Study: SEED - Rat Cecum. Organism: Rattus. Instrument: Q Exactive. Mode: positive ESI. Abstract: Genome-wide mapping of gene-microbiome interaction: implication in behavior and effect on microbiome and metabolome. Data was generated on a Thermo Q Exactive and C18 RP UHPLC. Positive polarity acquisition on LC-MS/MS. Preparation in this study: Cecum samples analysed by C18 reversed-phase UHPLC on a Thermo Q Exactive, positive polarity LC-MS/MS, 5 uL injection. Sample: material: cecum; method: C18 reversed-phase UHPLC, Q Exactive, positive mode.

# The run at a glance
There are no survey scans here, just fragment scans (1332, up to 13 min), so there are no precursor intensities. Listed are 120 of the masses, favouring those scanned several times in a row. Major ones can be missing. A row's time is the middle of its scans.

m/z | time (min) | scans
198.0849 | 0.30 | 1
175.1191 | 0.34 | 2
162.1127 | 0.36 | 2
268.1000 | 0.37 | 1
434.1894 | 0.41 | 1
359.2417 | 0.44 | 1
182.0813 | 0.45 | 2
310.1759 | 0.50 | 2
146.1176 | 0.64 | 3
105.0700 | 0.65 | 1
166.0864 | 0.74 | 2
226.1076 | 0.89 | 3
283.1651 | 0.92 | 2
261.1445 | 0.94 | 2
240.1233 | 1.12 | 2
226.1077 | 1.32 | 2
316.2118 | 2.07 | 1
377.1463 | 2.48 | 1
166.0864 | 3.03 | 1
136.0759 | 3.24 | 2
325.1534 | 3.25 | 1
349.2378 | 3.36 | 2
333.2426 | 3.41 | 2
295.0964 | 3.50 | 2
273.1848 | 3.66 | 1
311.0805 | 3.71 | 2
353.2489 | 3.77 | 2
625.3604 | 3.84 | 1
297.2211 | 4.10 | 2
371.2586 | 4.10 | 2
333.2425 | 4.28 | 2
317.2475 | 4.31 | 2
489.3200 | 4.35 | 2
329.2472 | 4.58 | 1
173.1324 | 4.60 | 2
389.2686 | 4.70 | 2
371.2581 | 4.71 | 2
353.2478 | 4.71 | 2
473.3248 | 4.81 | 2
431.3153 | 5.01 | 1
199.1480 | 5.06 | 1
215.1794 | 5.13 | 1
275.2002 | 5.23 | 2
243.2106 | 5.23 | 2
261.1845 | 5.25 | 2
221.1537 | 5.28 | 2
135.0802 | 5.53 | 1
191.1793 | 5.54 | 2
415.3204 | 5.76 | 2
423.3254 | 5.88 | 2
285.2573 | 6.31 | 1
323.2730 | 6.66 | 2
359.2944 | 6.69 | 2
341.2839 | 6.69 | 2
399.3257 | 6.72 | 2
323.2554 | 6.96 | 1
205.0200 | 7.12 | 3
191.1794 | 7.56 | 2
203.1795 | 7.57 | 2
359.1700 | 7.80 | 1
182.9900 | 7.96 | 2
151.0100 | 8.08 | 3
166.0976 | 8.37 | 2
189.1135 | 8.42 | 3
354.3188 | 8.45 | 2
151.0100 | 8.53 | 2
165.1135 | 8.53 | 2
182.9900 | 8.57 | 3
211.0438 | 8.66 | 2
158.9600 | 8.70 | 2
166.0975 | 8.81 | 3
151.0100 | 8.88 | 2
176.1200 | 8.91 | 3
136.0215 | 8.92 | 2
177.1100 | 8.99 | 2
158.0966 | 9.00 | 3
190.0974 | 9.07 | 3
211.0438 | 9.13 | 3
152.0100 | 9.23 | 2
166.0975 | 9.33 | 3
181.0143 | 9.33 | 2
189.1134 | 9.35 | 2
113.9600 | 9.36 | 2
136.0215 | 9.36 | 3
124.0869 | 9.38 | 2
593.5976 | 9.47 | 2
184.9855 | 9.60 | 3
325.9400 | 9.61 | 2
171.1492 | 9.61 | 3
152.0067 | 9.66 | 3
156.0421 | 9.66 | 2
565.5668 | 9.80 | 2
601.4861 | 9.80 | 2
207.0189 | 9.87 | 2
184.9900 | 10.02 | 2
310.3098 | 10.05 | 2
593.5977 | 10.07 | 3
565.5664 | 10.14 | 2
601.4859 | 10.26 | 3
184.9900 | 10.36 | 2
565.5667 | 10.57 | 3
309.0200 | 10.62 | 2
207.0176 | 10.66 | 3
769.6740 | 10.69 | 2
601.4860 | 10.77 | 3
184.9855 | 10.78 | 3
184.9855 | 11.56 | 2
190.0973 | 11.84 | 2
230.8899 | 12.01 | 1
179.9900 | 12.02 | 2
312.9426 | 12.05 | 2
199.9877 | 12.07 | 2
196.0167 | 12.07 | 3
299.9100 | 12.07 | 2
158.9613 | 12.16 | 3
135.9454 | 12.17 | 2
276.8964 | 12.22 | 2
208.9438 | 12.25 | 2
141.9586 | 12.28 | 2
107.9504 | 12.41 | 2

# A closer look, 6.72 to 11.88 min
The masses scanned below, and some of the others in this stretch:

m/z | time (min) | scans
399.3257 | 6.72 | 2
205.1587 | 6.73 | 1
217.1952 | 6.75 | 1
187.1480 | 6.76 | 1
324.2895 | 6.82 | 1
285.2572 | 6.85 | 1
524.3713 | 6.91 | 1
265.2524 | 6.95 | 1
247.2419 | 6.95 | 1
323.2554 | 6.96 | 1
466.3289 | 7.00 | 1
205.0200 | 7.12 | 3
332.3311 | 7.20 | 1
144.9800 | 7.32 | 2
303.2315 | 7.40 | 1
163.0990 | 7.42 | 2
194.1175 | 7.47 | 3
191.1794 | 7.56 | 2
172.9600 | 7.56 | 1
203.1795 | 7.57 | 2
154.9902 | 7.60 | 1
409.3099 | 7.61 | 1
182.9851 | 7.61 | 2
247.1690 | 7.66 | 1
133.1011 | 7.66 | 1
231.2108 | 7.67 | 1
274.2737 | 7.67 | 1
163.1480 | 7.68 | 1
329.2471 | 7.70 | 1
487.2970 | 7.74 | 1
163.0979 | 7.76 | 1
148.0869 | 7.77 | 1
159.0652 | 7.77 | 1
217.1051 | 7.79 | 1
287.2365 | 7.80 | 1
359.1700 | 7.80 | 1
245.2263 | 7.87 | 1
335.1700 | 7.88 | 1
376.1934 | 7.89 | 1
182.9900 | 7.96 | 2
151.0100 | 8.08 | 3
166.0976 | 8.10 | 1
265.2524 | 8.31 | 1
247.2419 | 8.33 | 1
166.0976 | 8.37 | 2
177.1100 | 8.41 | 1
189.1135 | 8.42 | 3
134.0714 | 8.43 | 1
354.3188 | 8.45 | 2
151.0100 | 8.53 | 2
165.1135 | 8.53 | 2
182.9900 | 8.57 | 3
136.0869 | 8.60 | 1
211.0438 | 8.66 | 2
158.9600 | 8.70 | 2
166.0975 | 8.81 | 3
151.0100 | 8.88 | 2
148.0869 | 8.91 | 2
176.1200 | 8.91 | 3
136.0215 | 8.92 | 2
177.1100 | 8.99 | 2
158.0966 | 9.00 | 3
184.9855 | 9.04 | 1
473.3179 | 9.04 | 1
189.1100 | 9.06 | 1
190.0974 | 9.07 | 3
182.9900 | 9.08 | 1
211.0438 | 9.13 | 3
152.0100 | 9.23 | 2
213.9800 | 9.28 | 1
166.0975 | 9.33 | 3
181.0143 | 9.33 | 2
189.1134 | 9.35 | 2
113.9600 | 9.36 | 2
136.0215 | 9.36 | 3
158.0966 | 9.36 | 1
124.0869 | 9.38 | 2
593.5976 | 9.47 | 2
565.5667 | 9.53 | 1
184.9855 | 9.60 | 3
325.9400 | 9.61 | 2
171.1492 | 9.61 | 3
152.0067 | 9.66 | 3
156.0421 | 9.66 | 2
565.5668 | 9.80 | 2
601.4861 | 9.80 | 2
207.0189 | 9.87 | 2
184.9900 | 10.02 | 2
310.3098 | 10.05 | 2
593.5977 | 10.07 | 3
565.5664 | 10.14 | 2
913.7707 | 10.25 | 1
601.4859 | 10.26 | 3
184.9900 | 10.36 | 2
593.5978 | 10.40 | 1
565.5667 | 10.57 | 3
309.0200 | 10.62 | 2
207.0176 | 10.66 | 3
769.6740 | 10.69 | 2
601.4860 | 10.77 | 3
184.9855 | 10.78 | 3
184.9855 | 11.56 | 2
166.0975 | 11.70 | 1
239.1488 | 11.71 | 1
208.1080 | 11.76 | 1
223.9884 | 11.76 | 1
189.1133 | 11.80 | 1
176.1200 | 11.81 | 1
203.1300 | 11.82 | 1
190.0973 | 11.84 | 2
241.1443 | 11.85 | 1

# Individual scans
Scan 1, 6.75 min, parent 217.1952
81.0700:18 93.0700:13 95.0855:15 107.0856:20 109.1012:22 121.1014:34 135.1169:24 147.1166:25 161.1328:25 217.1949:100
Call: Composition C16H25+; not identified further. Estimated probability 1.00.
Assigned peaks:
- 81.0700 C6H9+
- 93.0700 C7H9+
- 95.0855 C7H11+
- 107.0856 C8H11+
- 109.1012 C8H13+
- 121.1014 C9H13+ (loss of C7H12)
- 135.1169 C10H15+ (loss of C6H10)
- 147.1166 C11H15+ (loss of C5H10)
- 161.1328 C12H17+ (loss of C4H8)
- 217.1949 precursor

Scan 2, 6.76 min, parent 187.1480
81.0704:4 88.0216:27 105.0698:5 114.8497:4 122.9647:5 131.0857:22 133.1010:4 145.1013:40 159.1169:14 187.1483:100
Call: Composition C14H19+; not identified further. Estimated probability 1.00.
Assigned peaks:
- 81.0704 C6H9+
- 105.0698 C8H9+ (loss of C6H10)
- 131.0857 C10H11+ (loss of C4H8)
- 133.1010 C10H13+ (loss of C4H6)
- 145.1013 C11H13+ (loss of C3H6)
- 159.1169 C12H15+ (loss of C2H4)
- 187.1483 precursor

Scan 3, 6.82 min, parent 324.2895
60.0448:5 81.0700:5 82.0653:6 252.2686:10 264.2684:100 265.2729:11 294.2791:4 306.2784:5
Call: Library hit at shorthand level: Cer 18:1;O2/2:0 | C20H39NO3 | [M+H-H2O]+.
Assigned peaks:
- 60.0448 C2H6NO+
- 81.0700 C6H9+
- 252.2686 C17H34N+ (loss of C3H4O2)
- 264.2684 C18H34N+ (loss of C2H4O2)
- 294.2791 C19H36NO+ (loss of CH2O)
- 306.2784 C20H36NO+ (loss of H2O)

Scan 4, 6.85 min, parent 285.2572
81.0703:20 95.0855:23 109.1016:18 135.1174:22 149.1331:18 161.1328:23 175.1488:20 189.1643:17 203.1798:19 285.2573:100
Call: Composition C21H33+; not identified further. Estimated probability 1.00. Class: Steroids and steroid derivatives.
Structure candidates, most likely first:
- 0.46 pregnanediol, CC(O)C1CCC2C3CCC4CC(O)CCC4(C)C3CCC12C as [M+H-2H2O]+
- 0.04 5alpha-pregnene-3beta-ol, C=CC1CCC2C3CCC4CC(O)CCC4(C)C3CCC12C as [M+H-H2O]+
- 0.50 none of these
Assigned peaks:
- 81.0703 C6H9+
- 95.0855 C7H11+
- 109.1016 C8H13+
- 135.1174 C10H15+
- 149.1331 C11H17+
- 161.1328 C12H17+
- 175.1488 C13H19+
- 189.1643 C14H21+ (loss of C7H12)
- 203.1798 C15H23+ (loss of C6H10)
- 285.2573 precursor

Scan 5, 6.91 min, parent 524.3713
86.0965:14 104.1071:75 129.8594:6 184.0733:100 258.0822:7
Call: [M+H]+ of LPC 18:0, C26H54NO7P (rule-based lipid annotation).
Assigned peaks:
- 86.0965 C5H12N+
- 104.1071 C5H14NO+
- 184.0733 C5H15NO4P+

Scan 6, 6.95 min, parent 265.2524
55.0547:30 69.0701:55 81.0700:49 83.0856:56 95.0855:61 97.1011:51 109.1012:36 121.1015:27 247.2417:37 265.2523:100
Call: Lipid FA 18:1 (C18H34O2, [M+H-H2O]+), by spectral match. (fatty acid).
Assigned peaks:
- 55.0547 C4H7+
- 69.0701 C5H9+
- 81.0700 C6H9+
- 83.0856 C6H11+
- 95.0855 C7H11+
- 97.1011 C7H13+
- 109.1012 C8H13+
- 121.1015 C9H13+
- 247.2417 C18H31+ (loss of H2O)
- 265.2523 precursor

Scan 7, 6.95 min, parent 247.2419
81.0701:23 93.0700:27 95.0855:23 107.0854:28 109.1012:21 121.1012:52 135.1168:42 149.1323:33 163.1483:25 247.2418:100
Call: Elutes with scan 6, and together they fit one molecule, C18H34O2, as [M+H-H2O]+ there and [M+H-2H2O]+ here. That would make the ion C18H31+.
Assigned peaks:
- 81.0701 C6H9+
- 93.0700 C7H9+
- 95.0855 C7H11+
- 107.0854 C8H11+
- 109.1012 C8H13+
- 121.1012 C9H13+
- 135.1168 C10H15+
- 149.1323 C11H17+ (loss of C7H14)
- 163.1483 C12H19+ (loss of C6H12)
- 247.2418 precursor

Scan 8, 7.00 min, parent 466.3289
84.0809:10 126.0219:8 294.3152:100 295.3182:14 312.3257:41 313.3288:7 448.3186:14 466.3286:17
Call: Ion C23H49NO6P+, likely [M+H]+ of C23H48NO6P; structure open. Estimated probability 0.97. Class: Glycerophospholipids.
Structure candidates for C23H48NO6P [M+H]+, most likely first:
- 0.15 CCCCCCCCC=CCCCCCCCCNCCOP(=O)(O)OCC(O)CO (in silico)
- 0.85 none of these
Assigned peaks:
- 84.0809 C5H10N+
- 294.3152 C20H40N+
- 312.3257 C20H42NO+
- 448.3186 C23H47NO5P+ (loss of H2O)
- 466.3286 precursor

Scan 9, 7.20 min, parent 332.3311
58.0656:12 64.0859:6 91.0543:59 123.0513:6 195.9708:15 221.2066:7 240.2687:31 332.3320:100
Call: [M]+ of C23H42N: Benzyl-dimethyl-tetradecylammonium, CCCCCCCCCCCCCC[N+](C)(C)Cc1ccccc1, or an isomer much like it. Estimated probability 0.96. Class: Benzene and substituted derivatives.
Assigned peaks:
- 58.0656 C3H8N+
- 91.0543 C7H7+
- 240.2687 C16H34N+ (loss of C7H8)
- 332.3320 precursor

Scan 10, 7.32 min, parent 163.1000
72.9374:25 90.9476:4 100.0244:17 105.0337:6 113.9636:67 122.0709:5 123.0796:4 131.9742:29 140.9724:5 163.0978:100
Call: No confident formula. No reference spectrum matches.

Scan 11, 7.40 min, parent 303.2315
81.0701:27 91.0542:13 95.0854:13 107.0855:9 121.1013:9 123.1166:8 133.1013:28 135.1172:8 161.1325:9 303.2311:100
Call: Composition C20H31O2+; not identified further. Estimated probability 1.00.
Assigned peaks:
- 81.0701 C6H9+
- 91.0542 C7H7+
- 95.0854 C7H11+
- 107.0855 C8H11+
- 121.1013 C9H13+
- 123.1166 C9H15+
- 133.1013 C10H13+
- 135.1172 C10H15+
- 161.1325 C12H17+
- 303.2311 precursor

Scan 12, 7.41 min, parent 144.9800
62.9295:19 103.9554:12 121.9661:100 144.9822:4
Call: Likely inorganic or metal-containing ion. A better scan would help confirm this. Estimated probability 0.78.

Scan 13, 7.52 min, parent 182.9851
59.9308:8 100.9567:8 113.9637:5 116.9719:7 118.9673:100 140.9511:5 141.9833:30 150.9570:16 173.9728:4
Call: Likely inorganic or metal-containing ion. Estimated probability 0.80.

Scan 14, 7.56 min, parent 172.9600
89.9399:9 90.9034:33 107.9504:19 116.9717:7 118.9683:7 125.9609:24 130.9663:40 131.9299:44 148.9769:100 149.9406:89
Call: Likely inorganic or metal-containing ion. Estimated probability 0.80.

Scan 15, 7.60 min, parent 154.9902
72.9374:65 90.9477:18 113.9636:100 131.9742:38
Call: Likely inorganic or metal-containing ion. Estimated probability 0.80.

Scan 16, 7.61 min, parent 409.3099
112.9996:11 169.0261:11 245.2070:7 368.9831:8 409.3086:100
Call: Ion formula probably C28H41O2+. A better scan would help confirm this.

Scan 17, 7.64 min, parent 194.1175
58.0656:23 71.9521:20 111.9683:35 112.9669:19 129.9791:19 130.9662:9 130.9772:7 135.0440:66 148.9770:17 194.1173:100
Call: Ion C11H16NO2+, likely [M]+ of C11H16NO2; structure open.

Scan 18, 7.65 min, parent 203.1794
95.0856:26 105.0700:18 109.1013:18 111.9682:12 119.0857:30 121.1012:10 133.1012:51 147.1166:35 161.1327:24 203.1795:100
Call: Composition C15H23+; not identified further. Estimated probability 1.00.
Assigned peaks:
- 95.0856 C7H11+
- 105.0700 C8H9+ (loss of C7H14)
- 109.1013 C8H13+ (loss of C7H10)
- 119.0857 C9H11+ (loss of C6H12)
- 121.1012 C9H13+ (loss of C6H10)
- 133.1012 C10H13+ (loss of C5H10)
- 147.1166 C11H15+ (loss of C4H8)
- 161.1327 C12H17+ (loss of C3H6)
- 203.1795 precursor

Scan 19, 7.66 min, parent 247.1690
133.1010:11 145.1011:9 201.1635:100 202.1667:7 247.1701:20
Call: Composition C16H23O2+; not identified further. Estimated probability 1.00.
Assigned peaks:
- 133.1010 C10H13+
- 145.1011 C11H13+
- 201.1635 C15H21+ (loss of CH2O2)
- 247.1701 precursor

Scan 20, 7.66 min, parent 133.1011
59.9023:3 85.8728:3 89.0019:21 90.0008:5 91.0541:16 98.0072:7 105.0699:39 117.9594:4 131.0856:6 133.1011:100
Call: Composition C10H13+; not identified further. Estimated probability 1.00.
Assigned peaks:
- 91.0541 C7H7+ (loss of C3H6)
- 105.0699 C8H9+ (loss of C2H4)
- 133.1011 precursor

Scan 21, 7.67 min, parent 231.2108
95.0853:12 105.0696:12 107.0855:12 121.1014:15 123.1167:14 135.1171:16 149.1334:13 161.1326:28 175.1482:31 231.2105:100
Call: Composition C17H27+; not identified further. Estimated probability 1.00.
Assigned peaks:
- 95.0853 C7H11+
- 105.0696 C8H9+
- 107.0855 C8H11+
- 121.1014 C9H13+
- 123.1167 C9H15+
- 135.1171 C10H15+ (loss of C7H12)
- 149.1334 C11H17+ (loss of C6H10)
- 161.1326 C12H17+ (loss of C5H10)
- 175.1482 C13H19+ (loss of C4H8)
- 231.2105 precursor

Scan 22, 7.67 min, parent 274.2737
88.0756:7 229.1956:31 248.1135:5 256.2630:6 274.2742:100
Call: Composition C16H36NO2+; not identified further.

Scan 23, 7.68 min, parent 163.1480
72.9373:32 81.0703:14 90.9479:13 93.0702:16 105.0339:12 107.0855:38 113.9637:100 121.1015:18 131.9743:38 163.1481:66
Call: Composition C12H19+; not identified further. A better scan would help confirm this.

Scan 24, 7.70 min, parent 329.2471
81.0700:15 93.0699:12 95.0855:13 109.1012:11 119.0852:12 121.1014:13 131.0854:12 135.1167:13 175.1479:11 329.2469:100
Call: Composition C22H33O2+; not identified further. Estimated probability 1.00. Class: Fatty Acyls.
Assigned peaks:
- 81.0700 C6H9+
- 93.0699 C7H9+
- 95.0855 C7H11+
- 109.1012 C8H13+
- 119.0852 C9H11+
- 121.1014 C9H13+
- 131.0854 C10H11+
- 135.1167 C10H15+
- 175.1479 C13H19+
- 329.2469 precursor

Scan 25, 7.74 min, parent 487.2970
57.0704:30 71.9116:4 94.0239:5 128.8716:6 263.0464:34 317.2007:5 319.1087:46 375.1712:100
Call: [M+H]+ of C29H43O4P; best candidate, uncertain: CC(C)(C)c1cc2c(c(C(C)(C)C)c1)OP(=O)(O)Oc1c(cc(C(C)(C)C)cc1C(C)(C)C)C2. Estimated probability 0.52. Class: Organic phosphoric acids and derivatives.
Structure candidates for C29H43O4P [M+H]+, most likely first:
- 0.52 CC(C)(C)c1cc2c(c(C(C)(C)C)c1)OP(=O)(O)Oc1c(cc(C(C)(C)C)cc1C(C)(C)C)C2
- 0.04 CC(C)(C)c1ccc2c(C(C)(C)C)c1Cc1c(C(C)(C)C)ccc(c1C(C)(C)C)OP(=O)(O)O2
- 0.04 COP1(=O)Oc2c(cc(C(C)(C)C)cc2C(C)(C)C)-c2cc(C(C)(C)C)cc(C(C)(C)C)c2O1
- 0.04 CC(C)(C)c1cc2c(c(C(C)(C)C)c1)Cc1c(cc(C(C)(C)C)cc1C(C)(C)C)OP(=O)(O)O2
- 0.36 none of these
Assigned peaks:
- 57.0704 C4H9+
- 263.0464 C13H12O4P+
- 319.1087 C17H20O4P+
- 375.1712 C21H28O4P+

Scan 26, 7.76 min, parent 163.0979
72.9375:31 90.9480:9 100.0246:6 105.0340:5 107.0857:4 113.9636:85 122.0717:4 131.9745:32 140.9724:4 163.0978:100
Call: Ion formula probably C8H11N4+. The call may need more than this one scan. Some main peaks are unassigned, so the spectrum may be mixed.

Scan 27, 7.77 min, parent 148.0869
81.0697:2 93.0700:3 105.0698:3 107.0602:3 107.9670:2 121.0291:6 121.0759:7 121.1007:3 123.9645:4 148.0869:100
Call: Composition C8H10N3+; not identified further.

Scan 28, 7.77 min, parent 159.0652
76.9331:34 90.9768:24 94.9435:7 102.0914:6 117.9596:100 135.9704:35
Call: Likely inorganic or metal-containing ion. Estimated probability 0.80.

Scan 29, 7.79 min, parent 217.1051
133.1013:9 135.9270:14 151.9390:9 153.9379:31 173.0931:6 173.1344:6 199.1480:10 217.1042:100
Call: Likely inorganic or metal-containing ion. A better scan would help confirm this. Estimated probability 0.78.

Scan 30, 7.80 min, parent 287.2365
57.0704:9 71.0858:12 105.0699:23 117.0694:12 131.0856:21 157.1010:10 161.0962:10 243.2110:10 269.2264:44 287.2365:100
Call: Ion C20H31O+, likely [M+H-H2O]+ of C20H32O2; structure open. Estimated probability 0.86.
Assigned peaks:
- 57.0704 C4H9+
- 71.0858 C5H11+
- 105.0699 C8H9+
- 117.0694 C9H9+
- 131.0856 C10H11+
- 157.1010 C12H13+
- 161.0962 C11H13O+
- 243.2110 C18H27+ (loss of C2H4O)
- 269.2264 C20H29+ (loss of H2O)
- 287.2365 precursor

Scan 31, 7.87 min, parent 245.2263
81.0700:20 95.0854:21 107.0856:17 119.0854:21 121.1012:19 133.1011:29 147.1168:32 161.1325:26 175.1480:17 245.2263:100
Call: Composition C18H29+; not identified further. Estimated probability 1.00.
Assigned peaks:
- 81.0700 C6H9+
- 95.0854 C7H11+
- 107.0856 C8H11+
- 119.0854 C9H11+
- 121.1012 C9H13+
- 133.1011 C10H13+
- 147.1168 C11H15+ (loss of C7H14)
- 161.1325 C12H17+ (loss of C6H12)
- 175.1480 C13H19+ (loss of C5H10)
- 245.2263 precursor

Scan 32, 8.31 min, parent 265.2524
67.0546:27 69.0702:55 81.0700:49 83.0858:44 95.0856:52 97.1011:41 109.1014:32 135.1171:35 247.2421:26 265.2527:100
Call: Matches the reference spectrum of FA 18:1: C18H34O2, ion [M+H-H2O]+. (fatty acid).
Assigned peaks:
- 67.0546 C5H7+
- 69.0702 C5H9+
- 81.0700 C6H9+
- 83.0858 C6H11+
- 95.0856 C7H11+
- 97.1011 C7H13+
- 109.1014 C8H13+
- 135.1171 C10H15+
- 247.2421 C18H31+ (loss of H2O)
- 265.2527 precursor

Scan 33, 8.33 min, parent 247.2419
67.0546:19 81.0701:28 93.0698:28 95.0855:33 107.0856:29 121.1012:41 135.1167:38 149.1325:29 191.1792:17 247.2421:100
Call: Appears at about the same time as scan 32, and together they fit one molecule, C18H34O2, as [M+H-H2O]+ there and [M+H-2H2O]+ here. So this ion is probably C18H31+.
Assigned peaks:
- 67.0546 C5H7+
- 81.0701 C6H9+
- 93.0698 C7H9+
- 95.0855 C7H11+
- 107.0856 C8H11+
- 121.1012 C9H13+
- 135.1167 C10H15+
- 149.1325 C11H17+ (loss of C7H14)
- 191.1792 C14H23+ (loss of C4H8)
- 247.2421 precursor

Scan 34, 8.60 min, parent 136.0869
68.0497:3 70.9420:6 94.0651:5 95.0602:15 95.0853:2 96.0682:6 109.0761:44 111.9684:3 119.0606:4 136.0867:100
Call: Composition C7H10N3+; not identified further. Estimated probability 1.00.
Assigned peaks:
- 68.0497 C4H6N+ (loss of C3H4N2)
- 94.0651 C6H8N+ (loss of CH2N2)
- 95.0602 C5H7N2+ (loss of C2H3N)
- 109.0761 C6H9N2+ (loss of HCN)
- 119.0606 C7H7N2+ (loss of NH3)
- 136.0867 precursor

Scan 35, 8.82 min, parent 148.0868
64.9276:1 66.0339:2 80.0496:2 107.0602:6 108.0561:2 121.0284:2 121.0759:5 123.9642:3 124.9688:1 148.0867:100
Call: Composition C8H10N3+; not identified further. Estimated probability 1.00.
Assigned peaks:
- 66.0339 C4H4N+ (loss of C4H6N2)
- 80.0496 C5H6N+ (loss of C3H4N2)
- 107.0602 C6H7N2+ (loss of C2H3N)
- 108.0561 C5H6N3+ (loss of C3H4)
- 121.0759 C7H9N2+ (loss of HCN)
- 148.0867 precursor

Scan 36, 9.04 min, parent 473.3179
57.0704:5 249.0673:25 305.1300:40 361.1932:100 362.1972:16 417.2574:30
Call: Ion C29H46O3P+, likely [M+H]+ of C29H45O3P; structure open. Estimated probability 0.93. Class: Benzene and substituted derivatives.
Structure candidates for C29H45O3P [M+H]+, most likely first:
- 0.25 CC(C)(C)c1ccc(OP(C)(=O)Oc2ccc(C(C)(C)C)cc2C(C)(C)C)c(C(C)(C)C)c1
- 0.14 bis(2,4-ditert-butylphenyl) methyl phosphite, COP(Oc1ccc(C(C)(C)C)cc1C(C)(C)C)Oc1ccc(C(C)(C)C)cc1C(C)(C)C
- 0.11 Cc1cc(C(C)(C)C)c(OP(O)Oc2ccc(C(C)(C)C)cc2C(C)(C)C)c(C(C)(C)C)c1
- 0.50 none of these
Assigned peaks:
- 57.0704 C4H9+
- 249.0673 C13H14O3P+
- 305.1300 C17H22O3P+
- 361.1932 C21H30O3P+

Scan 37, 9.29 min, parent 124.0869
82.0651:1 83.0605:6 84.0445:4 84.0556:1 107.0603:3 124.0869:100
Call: Composition C6H10N3+; not identified further. Estimated probability 1.00. Class: Diazines.
Assigned peaks:
- 82.0651 C5H8N+ (loss of CH2N2)
- 83.0605 C4H7N2+ (loss of C2H3N)
- 84.0556 C3H6N3+ (loss of C3H4)
- 107.0603 C6H7N2+ (loss of NH3)
- 124.0869 precursor

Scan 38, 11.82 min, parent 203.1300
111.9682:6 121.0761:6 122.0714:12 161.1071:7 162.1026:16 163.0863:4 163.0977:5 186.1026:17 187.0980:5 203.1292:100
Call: Composition C11H15N4+; not identified further. Estimated probability 0.90.
Assigned peaks:
- 121.0761 C7H9N2+ (loss of C4H6N2)
- 122.0714 C6H8N3+ (loss of C5H7N)
- 161.1071 C10H13N2+ (loss of CH2N2)
- 162.1026 C9H12N3+ (loss of C2H3N)
- 163.0977 C8H11N4+ (loss of C3H4)
- 186.1026 C11H12N3+ (loss of NH3)
- 187.0980 C10H11N4+ (loss of CH4)
- 203.1292 precursor

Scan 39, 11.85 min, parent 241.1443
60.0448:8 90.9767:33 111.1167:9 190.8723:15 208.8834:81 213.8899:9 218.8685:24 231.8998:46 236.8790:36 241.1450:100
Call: Fragments with one fitting formula: 111.1167 C8H15+, 60.0448 C2H6NO+. No confident formula. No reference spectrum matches.

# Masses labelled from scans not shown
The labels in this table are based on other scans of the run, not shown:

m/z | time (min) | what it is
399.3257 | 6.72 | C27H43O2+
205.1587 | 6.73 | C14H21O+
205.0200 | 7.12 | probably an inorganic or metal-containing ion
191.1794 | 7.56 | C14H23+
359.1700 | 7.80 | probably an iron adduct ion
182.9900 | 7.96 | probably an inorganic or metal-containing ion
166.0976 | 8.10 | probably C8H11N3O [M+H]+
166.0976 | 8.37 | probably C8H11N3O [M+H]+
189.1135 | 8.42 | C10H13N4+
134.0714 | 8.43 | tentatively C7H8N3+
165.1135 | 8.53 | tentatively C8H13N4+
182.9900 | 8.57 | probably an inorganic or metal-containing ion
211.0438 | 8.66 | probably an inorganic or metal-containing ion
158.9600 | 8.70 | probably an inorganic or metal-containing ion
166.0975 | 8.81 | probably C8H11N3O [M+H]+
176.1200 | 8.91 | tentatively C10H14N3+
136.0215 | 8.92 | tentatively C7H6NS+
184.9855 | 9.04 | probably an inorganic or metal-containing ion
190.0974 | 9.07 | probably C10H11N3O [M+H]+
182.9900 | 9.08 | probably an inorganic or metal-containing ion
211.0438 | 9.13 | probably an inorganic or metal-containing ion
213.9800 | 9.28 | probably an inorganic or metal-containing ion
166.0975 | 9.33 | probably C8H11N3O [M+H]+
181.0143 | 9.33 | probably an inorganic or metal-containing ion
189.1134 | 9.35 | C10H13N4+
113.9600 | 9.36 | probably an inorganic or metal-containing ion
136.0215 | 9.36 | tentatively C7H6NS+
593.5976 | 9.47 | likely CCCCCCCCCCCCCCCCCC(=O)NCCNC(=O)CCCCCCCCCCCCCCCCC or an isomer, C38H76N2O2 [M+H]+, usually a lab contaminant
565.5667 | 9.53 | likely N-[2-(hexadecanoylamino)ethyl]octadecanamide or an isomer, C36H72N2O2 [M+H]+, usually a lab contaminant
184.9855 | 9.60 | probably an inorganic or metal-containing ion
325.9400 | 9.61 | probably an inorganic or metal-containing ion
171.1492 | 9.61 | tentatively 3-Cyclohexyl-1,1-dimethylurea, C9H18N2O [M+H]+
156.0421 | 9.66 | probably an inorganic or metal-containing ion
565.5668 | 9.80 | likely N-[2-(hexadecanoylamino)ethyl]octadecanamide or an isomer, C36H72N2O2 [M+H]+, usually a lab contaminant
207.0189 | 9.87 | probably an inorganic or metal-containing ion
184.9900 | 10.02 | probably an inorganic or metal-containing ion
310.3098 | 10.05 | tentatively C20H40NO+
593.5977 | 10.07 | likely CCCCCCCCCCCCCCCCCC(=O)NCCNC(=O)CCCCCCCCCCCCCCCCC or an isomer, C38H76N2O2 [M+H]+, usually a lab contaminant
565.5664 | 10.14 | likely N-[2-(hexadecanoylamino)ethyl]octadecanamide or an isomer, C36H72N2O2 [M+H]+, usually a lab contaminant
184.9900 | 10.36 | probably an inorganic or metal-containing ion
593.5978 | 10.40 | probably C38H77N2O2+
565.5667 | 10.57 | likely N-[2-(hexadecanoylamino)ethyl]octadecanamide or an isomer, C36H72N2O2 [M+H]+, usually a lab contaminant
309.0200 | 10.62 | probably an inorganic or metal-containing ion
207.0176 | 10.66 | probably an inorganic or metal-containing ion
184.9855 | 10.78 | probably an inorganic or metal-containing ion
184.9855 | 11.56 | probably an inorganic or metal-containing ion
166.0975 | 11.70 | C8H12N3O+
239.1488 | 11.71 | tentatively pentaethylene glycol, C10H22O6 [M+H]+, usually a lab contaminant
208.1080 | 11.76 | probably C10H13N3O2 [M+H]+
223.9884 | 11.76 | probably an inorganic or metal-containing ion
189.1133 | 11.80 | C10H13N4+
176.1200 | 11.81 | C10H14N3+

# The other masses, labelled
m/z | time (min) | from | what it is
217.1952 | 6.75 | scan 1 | C16H25+
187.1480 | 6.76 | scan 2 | C14H19+
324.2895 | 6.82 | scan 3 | putatively Cer 18:1;O2/2:0, C20H39NO3 [M+H-H2O]+
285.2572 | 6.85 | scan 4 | C21H33+
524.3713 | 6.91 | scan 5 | LPC 18:0, C26H54NO7P [M+H]+
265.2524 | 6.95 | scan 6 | putatively FA 18:1, C18H34O2 [M+H-H2O]+
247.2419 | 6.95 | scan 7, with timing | probably [M+H-2H2O]+ of the molecule that gives 265.2524 (putatively FA 18:1)
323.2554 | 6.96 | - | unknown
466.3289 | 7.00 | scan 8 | probably C23H48NO6P [M+H]+
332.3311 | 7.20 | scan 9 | Benzyl-dimethyl-tetradecylammonium or an isomer, C23H42N [M]+, usually a lab contaminant
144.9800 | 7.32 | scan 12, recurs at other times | probably an inorganic or metal-containing ion (perhaps background, or a peak's tail)
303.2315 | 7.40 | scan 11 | C20H31O2+
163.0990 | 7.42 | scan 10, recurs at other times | unknown (perhaps background, or a peak's tail)
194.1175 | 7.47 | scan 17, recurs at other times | probably C11H16NO2 [M]+ (perhaps background, or a peak's tail)
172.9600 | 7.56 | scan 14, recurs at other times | probably an inorganic or metal-containing ion (perhaps background, or a peak's tail)
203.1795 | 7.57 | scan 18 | C15H23+
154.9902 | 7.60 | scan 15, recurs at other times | probably an inorganic or metal-containing ion (perhaps background, or a peak's tail)
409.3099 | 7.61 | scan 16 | tentatively C28H41O2+
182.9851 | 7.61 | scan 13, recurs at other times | probably an inorganic or metal-containing ion (perhaps background, or a peak's tail)
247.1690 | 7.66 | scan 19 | C16H23O2+
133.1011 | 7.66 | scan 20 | C10H13+
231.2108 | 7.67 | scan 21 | C17H27+
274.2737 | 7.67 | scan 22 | probably C16H36NO2+
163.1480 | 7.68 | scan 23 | probably C12H19+
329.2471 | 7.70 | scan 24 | C22H33O2+
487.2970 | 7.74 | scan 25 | tentatively CC(C)(C)c1cc2c(c(C(C)(C)C)c1)OP(=O)(O)Oc1c(cc(C(C)(C)C)cc1C(C)(C)C)C2, C29H43O4P [M+H]+, usually a lab contaminant
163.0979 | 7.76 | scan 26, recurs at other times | tentatively C8H11N4+ (the spectrum may be mixed) (perhaps background, or a peak's tail)
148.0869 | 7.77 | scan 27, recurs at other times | probably C8H10N3+ (perhaps background, or a peak's tail)
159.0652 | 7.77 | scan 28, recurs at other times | probably an inorganic or metal-containing ion (perhaps background, or a peak's tail)
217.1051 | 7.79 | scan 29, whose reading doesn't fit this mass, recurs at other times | unknown (perhaps background, or a peak's tail)
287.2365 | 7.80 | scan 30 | probably C20H32O2 [M+H-H2O]+
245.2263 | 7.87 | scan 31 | C18H29+
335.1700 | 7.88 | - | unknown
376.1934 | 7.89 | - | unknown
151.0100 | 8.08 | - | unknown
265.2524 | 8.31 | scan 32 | putatively FA 18:1, C18H34O2 [M+H-H2O]+
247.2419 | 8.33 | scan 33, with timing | probably [M+H-2H2O]+ of the molecule that gives 265.2524 (putatively FA 18:1)
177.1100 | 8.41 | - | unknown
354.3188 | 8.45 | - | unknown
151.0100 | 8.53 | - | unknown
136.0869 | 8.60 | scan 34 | C7H10N3+
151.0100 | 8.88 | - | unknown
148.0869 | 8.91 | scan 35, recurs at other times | C8H10N3+ (perhaps background, or a peak's tail)
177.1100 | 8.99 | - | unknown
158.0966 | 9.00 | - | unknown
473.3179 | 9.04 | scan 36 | probably C29H45O3P [M+H]+
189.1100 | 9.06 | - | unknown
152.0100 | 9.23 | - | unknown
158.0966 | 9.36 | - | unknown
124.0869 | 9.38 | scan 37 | C6H10N3+
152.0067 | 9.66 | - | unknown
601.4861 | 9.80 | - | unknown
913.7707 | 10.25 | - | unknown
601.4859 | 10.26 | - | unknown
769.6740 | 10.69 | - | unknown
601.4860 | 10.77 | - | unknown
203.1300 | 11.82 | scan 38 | C11H15N4+
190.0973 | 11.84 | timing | probably [M+H-H2O]+ of the molecule that gives 208.1080 (C10H13N3O2)
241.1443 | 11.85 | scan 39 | unknown

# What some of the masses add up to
- At 6.95 min, 2 masses probably come from one molecule, putatively FA 18:1 (C18H34O2): 265.2524 [M+H-H2O]+ and 247.2419 [M+H-2H2O]+.
- At 8.31 min, 2 masses probably come from one molecule, putatively FA 18:1 (C18H34O2): 265.2524 [M+H-H2O]+ and 247.2419 [M+H-2H2O]+.
- At 11.76 min, 2 masses probably come from one molecule, C10H13N3O2: 208.1080 [M+H]+ and 190.0973 [M+H-H2O]+.